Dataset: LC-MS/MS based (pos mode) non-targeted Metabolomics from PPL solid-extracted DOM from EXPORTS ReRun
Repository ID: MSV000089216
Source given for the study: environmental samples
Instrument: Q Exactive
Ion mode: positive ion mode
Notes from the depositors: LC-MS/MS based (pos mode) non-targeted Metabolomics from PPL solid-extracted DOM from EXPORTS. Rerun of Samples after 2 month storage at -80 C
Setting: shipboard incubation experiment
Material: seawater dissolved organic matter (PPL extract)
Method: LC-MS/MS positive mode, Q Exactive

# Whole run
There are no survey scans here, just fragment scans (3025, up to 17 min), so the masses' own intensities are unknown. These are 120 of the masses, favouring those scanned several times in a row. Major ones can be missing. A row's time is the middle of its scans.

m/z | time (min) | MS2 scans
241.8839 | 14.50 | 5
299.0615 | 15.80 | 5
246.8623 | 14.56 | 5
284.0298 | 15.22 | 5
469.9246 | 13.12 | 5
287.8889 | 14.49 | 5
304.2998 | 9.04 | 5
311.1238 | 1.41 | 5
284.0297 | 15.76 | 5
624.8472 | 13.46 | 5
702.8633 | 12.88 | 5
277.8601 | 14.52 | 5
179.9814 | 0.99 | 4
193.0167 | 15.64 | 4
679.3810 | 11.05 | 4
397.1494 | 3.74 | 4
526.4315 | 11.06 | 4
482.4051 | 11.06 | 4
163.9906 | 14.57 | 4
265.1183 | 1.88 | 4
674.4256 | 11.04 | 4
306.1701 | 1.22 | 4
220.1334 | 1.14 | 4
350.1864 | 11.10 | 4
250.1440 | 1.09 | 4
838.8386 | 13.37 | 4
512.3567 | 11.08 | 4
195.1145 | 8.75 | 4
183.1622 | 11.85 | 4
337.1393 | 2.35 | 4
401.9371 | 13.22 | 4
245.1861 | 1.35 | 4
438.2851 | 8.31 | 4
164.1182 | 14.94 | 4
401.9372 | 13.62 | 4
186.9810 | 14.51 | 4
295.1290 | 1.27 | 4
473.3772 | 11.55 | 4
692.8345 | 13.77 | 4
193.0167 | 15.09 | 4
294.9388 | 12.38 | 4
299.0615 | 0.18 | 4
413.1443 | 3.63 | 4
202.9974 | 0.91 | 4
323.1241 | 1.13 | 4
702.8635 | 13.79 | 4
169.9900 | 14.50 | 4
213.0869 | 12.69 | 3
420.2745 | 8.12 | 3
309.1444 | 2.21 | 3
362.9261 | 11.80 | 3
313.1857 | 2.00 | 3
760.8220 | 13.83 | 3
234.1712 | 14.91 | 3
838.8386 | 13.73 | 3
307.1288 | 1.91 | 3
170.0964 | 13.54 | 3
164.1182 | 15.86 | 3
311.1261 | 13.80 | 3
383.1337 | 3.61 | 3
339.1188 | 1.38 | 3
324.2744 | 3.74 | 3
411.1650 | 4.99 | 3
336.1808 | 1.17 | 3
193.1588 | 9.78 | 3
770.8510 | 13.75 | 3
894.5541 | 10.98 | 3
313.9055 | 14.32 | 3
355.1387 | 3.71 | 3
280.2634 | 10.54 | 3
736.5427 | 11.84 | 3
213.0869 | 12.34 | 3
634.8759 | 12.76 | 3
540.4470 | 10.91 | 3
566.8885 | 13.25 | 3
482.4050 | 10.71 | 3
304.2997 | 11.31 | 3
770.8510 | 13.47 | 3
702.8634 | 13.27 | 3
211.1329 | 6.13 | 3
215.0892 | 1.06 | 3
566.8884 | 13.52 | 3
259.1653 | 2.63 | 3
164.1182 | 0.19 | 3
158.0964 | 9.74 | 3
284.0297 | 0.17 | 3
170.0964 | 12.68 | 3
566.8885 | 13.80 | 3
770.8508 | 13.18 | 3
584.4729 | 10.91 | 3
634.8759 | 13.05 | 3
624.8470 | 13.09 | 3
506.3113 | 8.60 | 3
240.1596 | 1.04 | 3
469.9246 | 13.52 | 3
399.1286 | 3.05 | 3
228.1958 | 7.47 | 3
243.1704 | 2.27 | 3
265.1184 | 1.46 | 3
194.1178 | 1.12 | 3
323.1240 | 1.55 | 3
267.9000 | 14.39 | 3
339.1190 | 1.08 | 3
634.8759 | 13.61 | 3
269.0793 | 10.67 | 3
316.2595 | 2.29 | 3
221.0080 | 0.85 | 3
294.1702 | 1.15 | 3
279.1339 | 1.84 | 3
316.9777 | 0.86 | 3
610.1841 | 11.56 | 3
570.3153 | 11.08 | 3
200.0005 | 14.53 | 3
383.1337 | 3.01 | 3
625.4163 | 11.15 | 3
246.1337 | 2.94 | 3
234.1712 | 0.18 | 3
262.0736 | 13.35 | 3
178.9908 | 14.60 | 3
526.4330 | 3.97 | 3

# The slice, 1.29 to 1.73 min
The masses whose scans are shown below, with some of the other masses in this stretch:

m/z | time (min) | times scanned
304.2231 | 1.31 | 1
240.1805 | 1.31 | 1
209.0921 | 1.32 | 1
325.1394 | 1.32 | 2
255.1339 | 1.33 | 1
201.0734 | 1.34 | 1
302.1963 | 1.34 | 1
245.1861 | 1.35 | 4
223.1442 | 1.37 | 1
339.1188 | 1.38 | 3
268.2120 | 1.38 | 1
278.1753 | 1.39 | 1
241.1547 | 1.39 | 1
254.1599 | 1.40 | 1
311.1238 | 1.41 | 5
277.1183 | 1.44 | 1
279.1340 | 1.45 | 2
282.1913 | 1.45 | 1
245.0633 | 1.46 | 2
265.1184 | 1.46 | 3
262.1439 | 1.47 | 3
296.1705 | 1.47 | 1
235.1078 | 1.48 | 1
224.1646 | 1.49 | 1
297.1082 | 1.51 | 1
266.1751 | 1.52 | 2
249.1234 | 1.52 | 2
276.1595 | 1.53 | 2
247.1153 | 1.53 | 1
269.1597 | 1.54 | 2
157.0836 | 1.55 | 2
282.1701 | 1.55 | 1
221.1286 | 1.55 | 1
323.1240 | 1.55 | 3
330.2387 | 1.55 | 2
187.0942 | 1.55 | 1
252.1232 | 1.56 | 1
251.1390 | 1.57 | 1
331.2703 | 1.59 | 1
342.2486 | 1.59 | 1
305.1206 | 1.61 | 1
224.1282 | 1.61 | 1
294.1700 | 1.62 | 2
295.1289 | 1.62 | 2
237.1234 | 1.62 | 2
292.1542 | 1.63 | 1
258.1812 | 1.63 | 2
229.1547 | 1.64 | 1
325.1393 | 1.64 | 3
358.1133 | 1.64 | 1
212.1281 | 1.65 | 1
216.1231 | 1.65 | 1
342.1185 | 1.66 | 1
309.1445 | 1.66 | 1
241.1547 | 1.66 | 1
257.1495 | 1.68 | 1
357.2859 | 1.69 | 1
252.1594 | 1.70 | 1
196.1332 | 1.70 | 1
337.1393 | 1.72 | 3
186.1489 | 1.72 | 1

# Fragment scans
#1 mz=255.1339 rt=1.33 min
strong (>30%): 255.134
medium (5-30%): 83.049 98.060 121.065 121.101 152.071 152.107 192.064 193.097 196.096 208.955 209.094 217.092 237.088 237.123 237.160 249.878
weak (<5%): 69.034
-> Best ion formula, uncertain: C12H19N2O4+. A better scan would help confirm this.

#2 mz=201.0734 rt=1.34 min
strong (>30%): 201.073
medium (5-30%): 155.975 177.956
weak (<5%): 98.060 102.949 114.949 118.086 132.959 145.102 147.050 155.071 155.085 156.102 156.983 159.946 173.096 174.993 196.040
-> Likely inorganic or metal-containing ion. Estimated probability 0.80.

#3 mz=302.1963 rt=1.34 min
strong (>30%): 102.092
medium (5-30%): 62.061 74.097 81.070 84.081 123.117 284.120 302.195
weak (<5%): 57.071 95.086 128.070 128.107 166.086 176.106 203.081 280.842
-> Tentatively CC1(C)CC(OC(=O)CCC(=O)O)CC(C)(C)N1CCO (C15H27NO5, [M+H]+). Estimated probability 0.63.
Fragment ions:
  302.195 C15H28NO5+ (precursor)
  123.117 C9H15+
  102.092 C5H12NO+
  84.081 C5H10N+
  81.070 C6H9+
  74.097 C4H12N+
  62.061 C2H8NO+
Structure candidates for C15H27NO5 [M+H]+, most likely first:
  0.63 CC1(C)CC(OC(=O)CCC(=O)O)CC(C)(C)N1CCO
  0.05 CC1(C)CC(O)CC(C)(C)N1CCOC(=O)CCC(=O)O
  0.04 CCON1C(C)(C)CC(OC(=O)CCC(=O)O)CC1(C)C
  0.03 CC(O)N1C(C)(C)CC(OC(=O)CCC(=O)O)CC1(C)C
  0.25 something else

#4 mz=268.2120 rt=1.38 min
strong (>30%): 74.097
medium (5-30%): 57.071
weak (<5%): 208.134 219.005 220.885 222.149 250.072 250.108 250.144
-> Best ion formula, uncertain: C12H30NO5+. Estimated probability 0.58.
Fragment ions:
  57.071 C4H9+

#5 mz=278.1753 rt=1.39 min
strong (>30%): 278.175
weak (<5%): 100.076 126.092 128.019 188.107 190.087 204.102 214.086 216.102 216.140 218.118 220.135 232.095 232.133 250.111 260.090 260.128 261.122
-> Best ion formula, uncertain: C16H24NO3+. Estimated probability 0.74.
Fragment ions:
  278.175 C16H24NO3+ (precursor)
  232.133 C14H18NO2+ (C2H6O lost)
  218.118 C13H16NO2+ (C3H8O lost)
  216.140 C14H18NO+ (C2H6O2 lost)
  216.102 C13H14NO2+
  204.102 C12H14NO2+ (C4H10O lost)
  190.087 C11H12NO2+ (C5H12O lost)
  188.107 C12H14NO+ (C4H10O2 lost)
  126.092 C7H12NO+
  100.076 C5H10NO+

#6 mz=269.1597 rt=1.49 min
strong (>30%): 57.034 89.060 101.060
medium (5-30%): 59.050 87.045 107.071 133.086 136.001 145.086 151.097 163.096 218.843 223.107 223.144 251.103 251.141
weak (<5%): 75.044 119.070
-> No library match. No formula scored well. Low-mass fragments fit 151.097 C6H15O4+, 133.086 C6H13O3+, 107.071 C4H11O3+, 89.060 C4H9O2+. Possible markers: 89.060 (polyethylene glycol unit).

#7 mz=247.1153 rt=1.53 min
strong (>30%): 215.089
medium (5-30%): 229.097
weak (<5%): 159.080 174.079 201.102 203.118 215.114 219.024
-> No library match. Formula candidates: C15H19OS+ 0.45. Mass differences fit CH4O to 215.089.

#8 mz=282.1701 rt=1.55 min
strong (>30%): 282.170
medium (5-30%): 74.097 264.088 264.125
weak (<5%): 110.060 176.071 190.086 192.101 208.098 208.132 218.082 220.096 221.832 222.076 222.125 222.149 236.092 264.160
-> Ion formula C15H24NO4+; adduct and structure open.

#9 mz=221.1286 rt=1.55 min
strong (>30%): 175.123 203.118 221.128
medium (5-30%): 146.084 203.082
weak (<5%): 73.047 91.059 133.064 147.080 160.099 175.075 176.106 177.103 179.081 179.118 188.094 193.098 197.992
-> Ion C12H17N2O2+, likely [M+H]+ of C12H16N2O2; structure open. Estimated probability 0.74.
Fragment ions:
  221.128 C12H17N2O2+ (precursor)
  203.118 C12H15N2O+ (H2O lost)
  193.098 C10H13N2O2+ (C2H4 lost)
  179.081 C9H11N2O2+ (C3H6 lost)
  175.123 C11H15N2+ (CH2O2 lost)
  146.084 C9H10N2+•

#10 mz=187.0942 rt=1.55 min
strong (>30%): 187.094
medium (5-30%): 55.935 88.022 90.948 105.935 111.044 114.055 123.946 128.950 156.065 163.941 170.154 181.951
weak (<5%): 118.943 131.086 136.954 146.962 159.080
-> Ion formula C7H16NaO4+; adduct and structure open. Another ion of the same compound would help confirm this.

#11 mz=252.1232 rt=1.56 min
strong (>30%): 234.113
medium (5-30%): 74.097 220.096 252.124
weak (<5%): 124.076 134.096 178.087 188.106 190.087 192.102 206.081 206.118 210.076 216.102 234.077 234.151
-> Ion C13H18NO4+, likely [M+H]+ of C13H17NO4; structure open. Estimated probability 0.89.
Fragment ions:
  252.124 C13H18NO4+ (precursor)
  234.113 C13H16NO3+ (H2O lost)
  74.097 C4H12N+

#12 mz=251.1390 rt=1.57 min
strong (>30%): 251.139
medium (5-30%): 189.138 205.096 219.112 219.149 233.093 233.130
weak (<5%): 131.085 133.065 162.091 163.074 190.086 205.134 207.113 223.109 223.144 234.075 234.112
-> Ion formula C13H19N2O3+; adduct and structure open.

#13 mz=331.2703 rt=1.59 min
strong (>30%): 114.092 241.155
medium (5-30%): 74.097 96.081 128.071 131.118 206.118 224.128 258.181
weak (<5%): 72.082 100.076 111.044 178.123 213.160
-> Best ion formula, uncertain: C16H35N4O3+. Another ion of the same compound would help confirm this. Estimated probability 0.85.
Fragment ions:
  258.181 C12H24N3O3+ (C4H11N lost)
  131.118 C6H15N2O+
  128.071 C6H10NO2+
  114.092 C6H12NO+
  100.076 C5H10NO+
  96.081 C6H10N+
  74.097 C4H12N+

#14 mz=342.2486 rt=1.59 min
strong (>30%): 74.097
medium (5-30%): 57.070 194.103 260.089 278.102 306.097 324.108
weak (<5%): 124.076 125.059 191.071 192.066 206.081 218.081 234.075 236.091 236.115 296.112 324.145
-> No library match. No formula scored well. Low-mass fragments fit 74.097 C4H12N+, 57.070 C4H9+.

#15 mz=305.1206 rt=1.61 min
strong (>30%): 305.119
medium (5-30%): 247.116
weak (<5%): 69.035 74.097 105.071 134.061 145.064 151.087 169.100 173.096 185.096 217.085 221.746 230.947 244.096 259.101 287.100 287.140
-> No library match. No formula scored well. Low-mass fragments fit 151.087 C8H11N2O+, 105.071 C8H9+, 74.097 C4H12N+.

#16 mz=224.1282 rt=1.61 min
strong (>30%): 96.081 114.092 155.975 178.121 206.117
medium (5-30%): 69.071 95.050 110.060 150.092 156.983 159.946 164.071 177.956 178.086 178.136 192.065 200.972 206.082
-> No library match. Formula candidates: C12H18NO3+ 0.84. If right, neutral C12H17NO3, [M+H]+. Under C12H18NO3+: peaks explained: 206.117 C12H16NO2+, 178.086 C10H12NO2+, 164.071 C9H10NO2+, 150.092 C9H12NO+, 114.092 C6H12NO+, 110.060 C6H8NO+, 96.081 C6H10N+, 95.050 C6H7O+, 69.071 C5H9+. Mass differences fit H2O to 206.117, C2H6O to 178.086.

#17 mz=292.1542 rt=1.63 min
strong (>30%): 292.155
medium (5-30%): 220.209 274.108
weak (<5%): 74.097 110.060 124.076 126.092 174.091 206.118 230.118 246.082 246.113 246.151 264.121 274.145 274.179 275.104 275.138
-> Best ion formula, uncertain: C16H22NO4+. Estimated probability 0.86.
Fragment ions:
  292.155 C16H22NO4+ (precursor)
  274.145 C16H20NO3+ (H2O lost)
  246.113 C14H16NO3+ (C2H6O lost)
  230.118 C14H16NO2+ (C2H6O2 lost)
  206.118 C12H16NO2+ (C4H6O2 lost)
  174.091 C11H12NO+
  126.092 C7H12NO+
  124.076 C7H10NO+
  110.060 C6H8NO+
  74.097 C4H12N+

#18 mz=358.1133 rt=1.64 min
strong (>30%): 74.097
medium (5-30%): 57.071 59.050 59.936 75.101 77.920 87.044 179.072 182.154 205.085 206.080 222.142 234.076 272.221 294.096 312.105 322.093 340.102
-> Best ion formula, uncertain: C15H20NO9+. A better scan would help confirm this. Estimated probability 0.74.
Fragment ions:
  322.093 C15H16NO7+ (2 H2O lost)
  234.076 C12H12NO4+
  87.044 C4H7O2+
  74.097 C4H12N+
  59.050 C3H7O+
  57.071 C4H9+

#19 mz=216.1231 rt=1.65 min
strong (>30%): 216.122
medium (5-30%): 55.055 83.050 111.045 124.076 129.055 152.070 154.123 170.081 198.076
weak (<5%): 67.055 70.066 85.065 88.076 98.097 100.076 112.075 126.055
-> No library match. No formula scored well. Mass differences fit C2H6O to 170.081, C6H10O4 to 70.066. Low-mass fragments fit 170.081 C8H12NO3+, 154.123 C9H16NO+, 129.055 C6H9O3+, 124.076 C7H10NO+, 111.045 C6H7O2+, 100.076 C5H10NO+, 98.097 C6H12N+, 88.076 C4H10NO+, 85.065 C5H9O+, 83.050 C5H7O+, 70.066 C4H8N+, 67.055 C5H7+, 55.055 C4H7+.

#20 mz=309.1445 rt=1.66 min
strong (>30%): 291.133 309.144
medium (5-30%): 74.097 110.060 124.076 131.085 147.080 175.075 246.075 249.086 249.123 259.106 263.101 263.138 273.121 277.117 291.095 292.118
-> Ion C15H21N2O5+, likely [M+H]+ of C15H20N2O5; structure open.

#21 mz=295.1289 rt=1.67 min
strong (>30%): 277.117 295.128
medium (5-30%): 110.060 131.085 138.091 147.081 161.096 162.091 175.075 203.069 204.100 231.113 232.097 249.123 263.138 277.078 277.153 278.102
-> Ion formula C14H19N2O5+; adduct and structure open. Estimated probability 0.99.
Fragment ions:
  295.128 C14H19N2O5+ (precursor)
  278.102 C14H16NO5+ (NH3 lost)
  232.097 C13H14NO3+ (CH5NO2 lost)
  231.113 C13H15N2O2+ (CH2O2 + H2O lost)
  175.075 C11H11O2+
  162.091 C10H12NO+
  161.096 C11H13O+
  147.081 C10H11O+
  138.091 C8H12NO+
  110.060 C6H8NO+

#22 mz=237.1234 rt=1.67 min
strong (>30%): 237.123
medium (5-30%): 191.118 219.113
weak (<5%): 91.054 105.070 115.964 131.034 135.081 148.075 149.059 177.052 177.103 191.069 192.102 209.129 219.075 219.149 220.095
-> Ion C12H17N2O3+, likely [M+H]+ of C12H16N2O3; structure open. Estimated probability 0.73.
Fragment ions:
  237.123 C12H17N2O3+ (precursor)
  219.113 C12H15N2O2+ (H2O lost)
  209.129 C11H17N2O2+ (CO lost)
  192.102 C11H14NO2+ (CH3NO lost)
  191.118 C11H15N2O+ (CH2O2 lost)
  177.103 C10H13N2O+ (C2H4O2 lost)
  148.075 C9H10NO+ (C3H7NO2 lost)
  135.081 C9H11O+
  105.070 C8H9+
  91.054 C7H7+
Structure candidates for C12H16N2O3 [M+H]+, most likely first:
  0.31 Cyclobarbital, CCC1(C2=CCCCC2)C(=O)NC(=O)NC1=O
  0.69 something else

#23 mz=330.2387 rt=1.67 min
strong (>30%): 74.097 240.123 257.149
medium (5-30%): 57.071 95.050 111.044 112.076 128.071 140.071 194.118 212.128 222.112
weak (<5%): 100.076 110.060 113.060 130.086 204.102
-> Ion formula C16H32N3O4+; adduct and structure open. A better scan would help confirm this. Estimated probability 0.92.
Fragment ions:
  257.149 C12H21N2O4+ (C4H11N lost)
  212.128 C11H18NO3+
  140.071 C7H10NO2+
  128.071 C6H10NO2+
  113.060 C6H9O2+
  112.076 C6H10NO+
  111.044 C6H7O2+
  100.076 C5H10NO+
  95.050 C6H7O+
  74.097 C4H12N+
  57.071 C4H9+

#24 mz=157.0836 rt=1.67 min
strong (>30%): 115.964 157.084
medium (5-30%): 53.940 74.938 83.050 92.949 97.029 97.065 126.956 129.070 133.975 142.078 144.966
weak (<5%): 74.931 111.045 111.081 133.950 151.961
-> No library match. No formula scored well. Low-mass fragments fit 111.045 C6H7O2+, 97.029 C5H5O2+, 83.050 C5H7O+.

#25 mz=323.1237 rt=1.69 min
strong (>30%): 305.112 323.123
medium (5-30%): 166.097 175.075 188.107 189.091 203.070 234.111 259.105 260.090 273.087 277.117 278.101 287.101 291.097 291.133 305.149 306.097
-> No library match. No formula scored well. Low-mass fragments fit 166.097 C8H12N3O+.

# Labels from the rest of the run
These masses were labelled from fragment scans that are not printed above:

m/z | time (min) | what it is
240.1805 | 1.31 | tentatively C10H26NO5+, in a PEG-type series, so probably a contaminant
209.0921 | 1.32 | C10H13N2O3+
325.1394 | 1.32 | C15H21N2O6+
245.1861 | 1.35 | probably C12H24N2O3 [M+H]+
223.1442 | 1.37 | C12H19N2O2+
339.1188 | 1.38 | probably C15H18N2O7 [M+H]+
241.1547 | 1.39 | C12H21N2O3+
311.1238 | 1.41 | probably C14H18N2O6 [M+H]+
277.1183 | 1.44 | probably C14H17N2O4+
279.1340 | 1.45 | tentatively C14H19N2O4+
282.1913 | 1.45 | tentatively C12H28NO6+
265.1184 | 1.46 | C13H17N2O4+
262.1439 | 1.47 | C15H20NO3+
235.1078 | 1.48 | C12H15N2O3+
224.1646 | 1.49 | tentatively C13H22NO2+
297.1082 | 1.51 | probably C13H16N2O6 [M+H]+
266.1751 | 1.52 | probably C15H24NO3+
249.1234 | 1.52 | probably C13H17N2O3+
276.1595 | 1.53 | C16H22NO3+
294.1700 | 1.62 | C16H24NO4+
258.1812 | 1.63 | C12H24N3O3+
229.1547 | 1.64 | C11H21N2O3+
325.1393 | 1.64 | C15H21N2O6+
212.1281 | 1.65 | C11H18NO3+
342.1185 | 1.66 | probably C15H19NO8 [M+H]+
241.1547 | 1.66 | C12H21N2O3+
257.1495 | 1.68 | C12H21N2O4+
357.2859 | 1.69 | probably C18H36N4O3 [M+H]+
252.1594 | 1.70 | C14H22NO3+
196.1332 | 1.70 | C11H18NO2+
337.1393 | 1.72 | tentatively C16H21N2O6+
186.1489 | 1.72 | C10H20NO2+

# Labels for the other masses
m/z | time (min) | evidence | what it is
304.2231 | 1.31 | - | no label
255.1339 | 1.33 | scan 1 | tentatively C12H19N2O4+
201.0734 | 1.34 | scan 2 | probably an inorganic or metal-containing ion
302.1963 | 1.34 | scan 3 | tentatively CC1(C)CC(OC(=O)CCC(=O)O)CC(C)(C)N1CCO, C15H27NO5 [M+H]+, usually a lab contaminant
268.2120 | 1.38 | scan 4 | tentatively C12H30NO5+
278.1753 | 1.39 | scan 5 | tentatively C16H24NO3+
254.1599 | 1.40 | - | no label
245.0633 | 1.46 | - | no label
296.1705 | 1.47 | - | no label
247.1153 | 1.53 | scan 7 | no label
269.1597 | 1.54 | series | probably a PEG-type polymer or detergent, one of a series 44.026 Da apart in neutral mass
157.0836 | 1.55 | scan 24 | no label
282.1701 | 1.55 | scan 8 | probably C15H24NO4+
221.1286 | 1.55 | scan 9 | probably C12H16N2O2 [M+H]+
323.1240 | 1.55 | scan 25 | no label
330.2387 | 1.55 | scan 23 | probably C16H32N3O4+
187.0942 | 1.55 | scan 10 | probably C7H16NaO4+
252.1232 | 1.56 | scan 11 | probably C13H17NO4 [M+H]+
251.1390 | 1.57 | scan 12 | probably C13H19N2O3+
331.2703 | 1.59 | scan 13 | tentatively C16H35N4O3+
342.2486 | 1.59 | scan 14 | no label
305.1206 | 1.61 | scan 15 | no label
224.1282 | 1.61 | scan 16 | no label
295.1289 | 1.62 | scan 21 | C14H19N2O5+
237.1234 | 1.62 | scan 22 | probably C12H16N2O3 [M+H]+
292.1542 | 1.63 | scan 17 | tentatively C16H22NO4+
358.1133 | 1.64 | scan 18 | tentatively C15H20NO9+
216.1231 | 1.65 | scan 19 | no label
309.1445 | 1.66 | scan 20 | probably C15H20N2O5 [M+H]+